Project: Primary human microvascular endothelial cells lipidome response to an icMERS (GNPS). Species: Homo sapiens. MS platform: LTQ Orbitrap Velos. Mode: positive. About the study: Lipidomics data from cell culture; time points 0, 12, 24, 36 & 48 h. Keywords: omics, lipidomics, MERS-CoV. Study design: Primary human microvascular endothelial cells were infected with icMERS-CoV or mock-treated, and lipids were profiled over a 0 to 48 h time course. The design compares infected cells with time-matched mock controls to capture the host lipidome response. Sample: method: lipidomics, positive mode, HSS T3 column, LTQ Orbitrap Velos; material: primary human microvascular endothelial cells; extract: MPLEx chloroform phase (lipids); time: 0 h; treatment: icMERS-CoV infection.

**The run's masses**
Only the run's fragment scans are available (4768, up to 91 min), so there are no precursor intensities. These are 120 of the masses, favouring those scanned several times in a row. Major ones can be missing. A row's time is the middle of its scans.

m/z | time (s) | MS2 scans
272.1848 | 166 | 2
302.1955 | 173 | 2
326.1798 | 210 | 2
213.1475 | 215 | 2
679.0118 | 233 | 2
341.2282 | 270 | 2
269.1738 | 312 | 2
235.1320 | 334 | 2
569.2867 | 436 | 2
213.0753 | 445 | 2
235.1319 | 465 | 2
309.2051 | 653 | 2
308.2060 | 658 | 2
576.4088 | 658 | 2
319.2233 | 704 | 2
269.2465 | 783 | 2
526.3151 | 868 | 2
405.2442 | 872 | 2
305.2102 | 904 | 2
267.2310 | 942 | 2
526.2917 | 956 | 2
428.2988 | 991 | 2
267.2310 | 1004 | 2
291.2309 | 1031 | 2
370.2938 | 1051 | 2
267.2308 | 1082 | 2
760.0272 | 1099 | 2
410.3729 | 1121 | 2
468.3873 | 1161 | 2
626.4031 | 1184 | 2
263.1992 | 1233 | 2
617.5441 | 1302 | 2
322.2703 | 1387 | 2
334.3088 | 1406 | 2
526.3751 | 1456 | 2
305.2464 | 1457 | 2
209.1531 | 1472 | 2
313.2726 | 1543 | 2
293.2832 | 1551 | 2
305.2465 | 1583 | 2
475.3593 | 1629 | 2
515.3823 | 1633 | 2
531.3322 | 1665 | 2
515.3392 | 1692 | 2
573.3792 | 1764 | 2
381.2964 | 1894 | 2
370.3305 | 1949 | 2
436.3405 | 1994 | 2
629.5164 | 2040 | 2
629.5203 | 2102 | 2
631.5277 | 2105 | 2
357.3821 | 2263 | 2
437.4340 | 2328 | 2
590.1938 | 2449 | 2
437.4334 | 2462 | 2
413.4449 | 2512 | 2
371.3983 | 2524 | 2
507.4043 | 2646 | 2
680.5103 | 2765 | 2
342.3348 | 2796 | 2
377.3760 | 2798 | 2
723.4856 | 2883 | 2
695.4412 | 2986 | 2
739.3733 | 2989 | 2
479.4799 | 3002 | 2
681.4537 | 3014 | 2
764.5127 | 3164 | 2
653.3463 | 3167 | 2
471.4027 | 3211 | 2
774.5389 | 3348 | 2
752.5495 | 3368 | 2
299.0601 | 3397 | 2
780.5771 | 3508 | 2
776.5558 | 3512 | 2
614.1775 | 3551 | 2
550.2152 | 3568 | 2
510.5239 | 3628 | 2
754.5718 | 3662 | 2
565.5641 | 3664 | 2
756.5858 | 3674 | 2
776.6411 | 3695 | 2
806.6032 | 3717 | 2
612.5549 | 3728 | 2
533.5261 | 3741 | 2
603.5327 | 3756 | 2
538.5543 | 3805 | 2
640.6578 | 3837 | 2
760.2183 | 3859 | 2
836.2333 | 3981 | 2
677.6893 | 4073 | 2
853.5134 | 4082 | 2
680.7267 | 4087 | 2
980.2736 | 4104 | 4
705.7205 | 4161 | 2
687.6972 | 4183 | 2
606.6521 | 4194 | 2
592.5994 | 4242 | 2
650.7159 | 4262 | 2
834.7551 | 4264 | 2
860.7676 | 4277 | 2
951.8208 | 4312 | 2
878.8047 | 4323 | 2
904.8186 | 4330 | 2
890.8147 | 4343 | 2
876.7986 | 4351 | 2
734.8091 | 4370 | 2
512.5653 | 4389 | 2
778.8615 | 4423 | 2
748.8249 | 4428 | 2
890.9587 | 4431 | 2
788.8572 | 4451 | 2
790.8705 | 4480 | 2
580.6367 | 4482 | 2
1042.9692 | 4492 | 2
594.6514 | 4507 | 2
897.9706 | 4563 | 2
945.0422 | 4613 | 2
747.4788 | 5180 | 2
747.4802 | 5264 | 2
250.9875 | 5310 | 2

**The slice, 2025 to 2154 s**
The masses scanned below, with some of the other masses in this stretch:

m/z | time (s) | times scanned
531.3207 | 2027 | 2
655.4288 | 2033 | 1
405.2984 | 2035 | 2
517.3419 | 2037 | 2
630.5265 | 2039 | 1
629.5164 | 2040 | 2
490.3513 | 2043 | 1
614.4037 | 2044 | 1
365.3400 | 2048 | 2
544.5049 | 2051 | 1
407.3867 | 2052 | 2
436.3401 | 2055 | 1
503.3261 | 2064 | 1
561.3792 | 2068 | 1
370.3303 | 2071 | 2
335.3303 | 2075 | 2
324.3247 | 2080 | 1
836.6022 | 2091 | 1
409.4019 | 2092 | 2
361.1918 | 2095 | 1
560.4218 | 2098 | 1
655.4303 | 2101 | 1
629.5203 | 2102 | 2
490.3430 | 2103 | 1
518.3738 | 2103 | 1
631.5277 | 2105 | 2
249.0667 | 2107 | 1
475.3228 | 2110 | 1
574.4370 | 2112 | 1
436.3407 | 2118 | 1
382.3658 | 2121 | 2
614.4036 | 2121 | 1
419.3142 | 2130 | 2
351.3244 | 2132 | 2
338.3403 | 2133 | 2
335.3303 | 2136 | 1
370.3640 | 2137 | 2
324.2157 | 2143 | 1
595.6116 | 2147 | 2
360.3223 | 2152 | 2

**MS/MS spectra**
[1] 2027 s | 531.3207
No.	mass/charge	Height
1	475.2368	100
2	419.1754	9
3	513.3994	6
Best ion formula, uncertain: C34H39N6+. A better scan would help confirm this. Much of the strong signal is not assigned to this ion.

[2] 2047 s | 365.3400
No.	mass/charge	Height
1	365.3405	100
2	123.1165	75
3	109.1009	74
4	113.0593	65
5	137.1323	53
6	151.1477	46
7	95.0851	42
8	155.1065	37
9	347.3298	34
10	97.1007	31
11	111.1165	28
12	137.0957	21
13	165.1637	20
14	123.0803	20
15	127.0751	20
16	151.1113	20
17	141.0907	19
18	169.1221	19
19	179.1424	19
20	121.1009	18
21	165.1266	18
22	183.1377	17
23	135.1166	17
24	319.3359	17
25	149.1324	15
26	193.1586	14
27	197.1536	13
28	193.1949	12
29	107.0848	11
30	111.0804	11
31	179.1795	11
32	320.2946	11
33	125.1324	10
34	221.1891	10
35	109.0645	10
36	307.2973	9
The ion is C24H45O2+.
Peaks: 95.0851 C7H11+; 97.1007 C7H13+; 107.0848 C8H11+; 109.0645 C7H9O+; 109.1009 C8H13+; 111.0804 C7H11O+; 111.1165 C8H15+; 113.0593 C6H9O2+; 121.1009 C9H13+; 123.0803 C8H11O+; 123.1165 C9H15+; 125.1324 C9H17+; 127.0751 C7H11O2+; 135.1166 C10H15+; 137.0957 C9H13O+; 137.1323 C10H17+; 141.0907 C8H13O2+; 149.1324 C11H17+; 151.1113 C10H15O+; 151.1477 C11H19+; 155.1065 C9H15O2+; 165.1266 C11H17O+; 165.1637 C12H21+; 169.1221 C10H17O2+; 179.1424 C12H19O+; 179.1795 C13H23+; 183.1377 C11H19O2+; 193.1586 C13H21O+; 193.1949 C14H25+; 197.1536 C12H21O2+; 221.1891 C15H25O+; 319.3359 C23H43+; 347.3298 C24H43O+; 365.3405 C24H45O2+ (precursor)

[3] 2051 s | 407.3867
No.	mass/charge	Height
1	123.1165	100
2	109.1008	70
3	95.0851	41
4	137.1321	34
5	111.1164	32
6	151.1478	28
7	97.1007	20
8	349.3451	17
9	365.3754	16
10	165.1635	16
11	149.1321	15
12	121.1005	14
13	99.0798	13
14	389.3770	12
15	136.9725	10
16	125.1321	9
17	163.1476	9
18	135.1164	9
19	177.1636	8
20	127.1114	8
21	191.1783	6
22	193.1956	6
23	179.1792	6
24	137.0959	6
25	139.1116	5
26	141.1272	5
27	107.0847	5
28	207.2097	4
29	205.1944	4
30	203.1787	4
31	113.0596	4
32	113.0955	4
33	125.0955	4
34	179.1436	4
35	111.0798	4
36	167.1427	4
C27H51O2+; most likely C27H50O2 as [M+H]+. No structure assigned.
Peaks: 95.0851 C7H11+; 97.1007 C7H13+; 99.0798 C6H11O+; 107.0847 C8H11+; 109.1008 C8H13+; 111.1164 C8H15+; 113.0596 C6H9O2+; 113.0955 C7H13O+; 121.1005 C9H13+; 123.1165 C9H15+; 125.1321 C9H17+; 127.1114 C8H15O+; 135.1164 C10H15+; 137.0959 C9H13O+; 137.1321 C10H17+; 139.1116 C9H15O+; 141.1272 C9H17O+; 149.1321 C11H17+; 151.1478 C11H19+; 163.1476 C12H19+; 165.1635 C12H21+; 177.1636 C13H21+; 179.1792 C13H23+; 191.1783 C14H23+; 203.1787 C15H23+; 205.1944 C15H25+; 207.2097 C15H27+; 349.3451 C24H45O+; 389.3770 C27H49O+

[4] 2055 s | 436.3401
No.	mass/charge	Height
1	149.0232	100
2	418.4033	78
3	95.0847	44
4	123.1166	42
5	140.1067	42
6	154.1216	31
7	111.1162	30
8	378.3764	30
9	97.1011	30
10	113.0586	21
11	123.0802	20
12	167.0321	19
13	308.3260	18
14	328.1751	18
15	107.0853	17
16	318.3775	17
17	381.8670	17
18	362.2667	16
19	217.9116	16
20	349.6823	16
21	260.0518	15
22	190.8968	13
The ion is C26H46NO4+. Class: Benzene and substituted derivatives.
Peaks: 95.0847 C7H11+; 97.1011 C7H13+; 107.0853 C8H11+; 111.1162 C8H15+; 113.0586 C6H9O2+; 123.0802 C8H11O+; 123.1166 C9H15+; 149.0232 C8H5O3+; 154.1216 C9H16NO+; 362.2667 C22H36NO3+

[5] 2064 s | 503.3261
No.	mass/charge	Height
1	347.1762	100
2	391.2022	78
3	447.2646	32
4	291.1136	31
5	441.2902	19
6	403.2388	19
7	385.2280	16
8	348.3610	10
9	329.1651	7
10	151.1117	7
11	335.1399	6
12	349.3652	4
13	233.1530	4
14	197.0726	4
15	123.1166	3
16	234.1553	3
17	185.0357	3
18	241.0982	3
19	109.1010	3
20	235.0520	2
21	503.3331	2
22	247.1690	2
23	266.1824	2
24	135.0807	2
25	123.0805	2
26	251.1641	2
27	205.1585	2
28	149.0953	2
C30H48O4P+; most likely C30H47O4P as [M+H]+. No structure assigned. Class: Benzene and substituted derivatives.
Chance of each structure for C30H47O4P [M+H]+: bis(2,4-ditert-butylphenyl) 2-hydroxyethyl phosphite, CC(C)(C)c1ccc(OP(OCCO)Oc2ccc(C(C)(C)C)cc2C(C)(C)C)c(C(C)(C)C)c1 0.42; not listed 0.58
Peaks: 151.1117 C10H15O+; 291.1136 C16H20O3P+; 335.1399 C18H24O4P+; 347.1762 C20H28O3P+; 391.2022 C22H32O4P+; 403.2388 C24H36O3P+; 447.2646 C26H40O4P+; 503.3331 C30H48O4P+ (precursor)

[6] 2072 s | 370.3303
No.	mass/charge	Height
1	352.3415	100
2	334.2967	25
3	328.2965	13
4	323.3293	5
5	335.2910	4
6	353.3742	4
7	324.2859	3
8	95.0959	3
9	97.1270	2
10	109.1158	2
Best ion formula, uncertain: C22H44NO3+. A better scan would help confirm this. Much of the strong signal is not assigned to this ion.

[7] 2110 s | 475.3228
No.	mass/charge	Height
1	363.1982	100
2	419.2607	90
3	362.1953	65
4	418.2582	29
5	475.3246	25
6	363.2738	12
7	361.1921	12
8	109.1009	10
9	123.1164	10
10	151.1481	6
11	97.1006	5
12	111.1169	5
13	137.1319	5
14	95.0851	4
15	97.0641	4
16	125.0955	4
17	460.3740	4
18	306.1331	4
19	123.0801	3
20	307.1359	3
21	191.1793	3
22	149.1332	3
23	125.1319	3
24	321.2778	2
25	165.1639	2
Precursor loses C4H8 to 419.2607. Low-mass fragments fit 151.1481 C11H19+, 123.1164 C9H15+, 109.1009 C8H13+, 97.1006 C7H13+.

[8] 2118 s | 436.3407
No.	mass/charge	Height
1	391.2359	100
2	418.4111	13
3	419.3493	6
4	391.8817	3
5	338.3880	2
Best ion formula, uncertain: C26H46NO4+. A better scan would help confirm this. Much of the strong signal is not assigned to this ion.

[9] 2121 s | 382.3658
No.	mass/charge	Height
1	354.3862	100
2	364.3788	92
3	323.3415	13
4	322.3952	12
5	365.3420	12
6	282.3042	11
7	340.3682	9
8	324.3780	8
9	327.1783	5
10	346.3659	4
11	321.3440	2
The ion is C24H48NO2+. A better scan would help confirm this. Much of the strong signal is not assigned to this ion.

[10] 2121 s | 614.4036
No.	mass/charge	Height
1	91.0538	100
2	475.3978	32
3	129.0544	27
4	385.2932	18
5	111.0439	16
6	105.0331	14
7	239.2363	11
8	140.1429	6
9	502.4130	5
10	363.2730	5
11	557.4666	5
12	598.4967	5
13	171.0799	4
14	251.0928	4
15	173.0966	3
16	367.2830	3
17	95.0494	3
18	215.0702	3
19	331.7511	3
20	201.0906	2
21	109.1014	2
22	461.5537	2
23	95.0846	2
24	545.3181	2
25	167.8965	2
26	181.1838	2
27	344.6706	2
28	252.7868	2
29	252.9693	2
C36H56NO7+; most likely C36H52O7 as [M+NH4]+. No structure assigned.
Chance of each structure for C36H52O7 [M+NH4]+: CCCCCCCCCCCCCCCC(=O)OCC(O)C1OC(c2ccccc2)OC2COC(c3ccccc3)OC21 0.18; CC(C)CCCCCCCCCCCCC(=O)OCC(O)C1OC(c2ccccc2)OC2COC(c3ccccc3)OC21 0.10; not listed 0.72
Peaks: 91.0538 C7H7+; 105.0331 C7H5O+; 111.0439 C6H7O2+; 129.0544 C6H9O3+; 171.0799 C12H11O+; 239.2363 C16H31O+; 363.2730 C19H39O6+; 385.2932 C22H41O5+

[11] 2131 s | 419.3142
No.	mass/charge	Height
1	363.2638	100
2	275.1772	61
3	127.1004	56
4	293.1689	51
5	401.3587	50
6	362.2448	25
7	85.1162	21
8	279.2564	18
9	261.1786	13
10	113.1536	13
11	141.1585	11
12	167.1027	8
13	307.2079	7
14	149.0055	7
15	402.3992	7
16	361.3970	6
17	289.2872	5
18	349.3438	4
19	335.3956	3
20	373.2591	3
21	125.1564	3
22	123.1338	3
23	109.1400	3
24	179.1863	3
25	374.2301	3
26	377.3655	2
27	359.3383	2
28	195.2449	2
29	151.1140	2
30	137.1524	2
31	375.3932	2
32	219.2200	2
Best ion formula, uncertain: C26H43O4+. A better scan would help confirm this. Much of the strong signal is not assigned to this ion.

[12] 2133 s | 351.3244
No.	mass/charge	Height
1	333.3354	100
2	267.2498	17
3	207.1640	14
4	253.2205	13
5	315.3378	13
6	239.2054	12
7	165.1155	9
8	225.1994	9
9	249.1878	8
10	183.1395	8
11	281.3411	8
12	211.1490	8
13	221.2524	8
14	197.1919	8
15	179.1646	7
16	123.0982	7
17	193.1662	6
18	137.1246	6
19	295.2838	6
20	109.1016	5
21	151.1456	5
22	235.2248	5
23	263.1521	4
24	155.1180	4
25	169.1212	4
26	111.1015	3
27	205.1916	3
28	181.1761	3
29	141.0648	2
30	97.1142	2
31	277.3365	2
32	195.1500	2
The ion is C23H43O2+. A better scan would help confirm this. Much of the strong signal is not assigned to this ion.

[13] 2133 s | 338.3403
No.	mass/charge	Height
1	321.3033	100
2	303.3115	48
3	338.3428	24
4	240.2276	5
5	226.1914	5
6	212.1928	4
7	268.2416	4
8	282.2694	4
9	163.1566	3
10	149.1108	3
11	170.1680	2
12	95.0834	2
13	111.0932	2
The ion is C22H44NO+. A better scan would help confirm this.

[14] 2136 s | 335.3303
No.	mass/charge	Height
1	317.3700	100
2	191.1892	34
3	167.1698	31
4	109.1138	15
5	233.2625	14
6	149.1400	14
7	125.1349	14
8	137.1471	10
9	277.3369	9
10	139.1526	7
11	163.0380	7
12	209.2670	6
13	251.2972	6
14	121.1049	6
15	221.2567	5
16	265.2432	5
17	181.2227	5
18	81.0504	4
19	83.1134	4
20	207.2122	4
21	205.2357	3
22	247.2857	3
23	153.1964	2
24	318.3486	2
Best ion formula, uncertain: C23H43O+. A better scan would help confirm this. Much of the strong signal is not assigned to this ion.

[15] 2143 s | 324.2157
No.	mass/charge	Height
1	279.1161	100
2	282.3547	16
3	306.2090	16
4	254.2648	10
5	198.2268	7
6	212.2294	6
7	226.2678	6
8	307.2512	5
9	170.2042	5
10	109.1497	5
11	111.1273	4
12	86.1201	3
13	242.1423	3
Best ion formula, uncertain: C18H30NO4+.

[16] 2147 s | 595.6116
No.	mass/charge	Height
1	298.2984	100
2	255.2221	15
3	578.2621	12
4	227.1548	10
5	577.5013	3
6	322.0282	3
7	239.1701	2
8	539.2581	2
Best ion formula, uncertain: C38H79N2O2+.

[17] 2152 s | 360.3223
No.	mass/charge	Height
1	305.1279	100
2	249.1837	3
The ion is C22H43NNaO+. Another ion of the same compound would help confirm this. Much of the strong signal is not assigned to this ion.

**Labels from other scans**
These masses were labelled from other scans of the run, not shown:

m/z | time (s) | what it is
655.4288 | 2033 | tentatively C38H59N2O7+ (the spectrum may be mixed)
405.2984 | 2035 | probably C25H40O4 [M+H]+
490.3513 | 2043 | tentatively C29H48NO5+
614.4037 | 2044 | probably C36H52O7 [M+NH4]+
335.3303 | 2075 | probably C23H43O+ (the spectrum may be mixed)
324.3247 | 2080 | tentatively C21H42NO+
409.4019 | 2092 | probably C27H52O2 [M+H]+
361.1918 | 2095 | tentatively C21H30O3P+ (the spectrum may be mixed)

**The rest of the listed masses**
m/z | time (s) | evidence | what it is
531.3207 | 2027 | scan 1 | tentatively C34H39N6+ (the spectrum may be mixed)
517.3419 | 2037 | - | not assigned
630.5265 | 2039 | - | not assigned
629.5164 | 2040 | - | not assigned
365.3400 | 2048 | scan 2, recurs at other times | C24H45O2+ (perhaps background, or a peak's tail)
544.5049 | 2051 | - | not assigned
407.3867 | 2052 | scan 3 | probably C27H50O2 [M+H]+
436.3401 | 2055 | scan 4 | C26H46NO4+
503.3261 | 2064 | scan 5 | probably C30H47O4P [M+H]+
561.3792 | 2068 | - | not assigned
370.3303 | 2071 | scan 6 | tentatively C22H44NO3+ (the spectrum may be mixed)
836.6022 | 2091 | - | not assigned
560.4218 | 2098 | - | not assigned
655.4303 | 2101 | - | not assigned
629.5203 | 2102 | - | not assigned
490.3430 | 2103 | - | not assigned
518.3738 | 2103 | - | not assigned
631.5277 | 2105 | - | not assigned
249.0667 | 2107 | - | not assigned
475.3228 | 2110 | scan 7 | not assigned
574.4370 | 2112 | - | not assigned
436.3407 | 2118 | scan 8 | tentatively C26H46NO4+ (the spectrum may be mixed)
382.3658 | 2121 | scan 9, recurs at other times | probably C24H48NO2+ (the spectrum may be mixed) (perhaps background, or a peak's tail)
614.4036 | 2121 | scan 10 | probably C36H52O7 [M+NH4]+
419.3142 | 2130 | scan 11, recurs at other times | tentatively C26H43O4+ (the spectrum may be mixed) (perhaps background, or a peak's tail)
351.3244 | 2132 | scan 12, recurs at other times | probably C23H43O2+ (the spectrum may be mixed) (perhaps background, or a peak's tail)
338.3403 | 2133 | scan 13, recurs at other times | probably C22H44NO+ (perhaps background, or a peak's tail)
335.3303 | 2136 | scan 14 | tentatively C23H43O+ (the spectrum may be mixed)
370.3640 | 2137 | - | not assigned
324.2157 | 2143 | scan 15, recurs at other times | tentatively C18H30NO4+ (perhaps background, or a peak's tail)
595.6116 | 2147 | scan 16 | tentatively C38H79N2O2+
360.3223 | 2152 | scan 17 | probably C22H43NNaO+ (the spectrum may be mixed)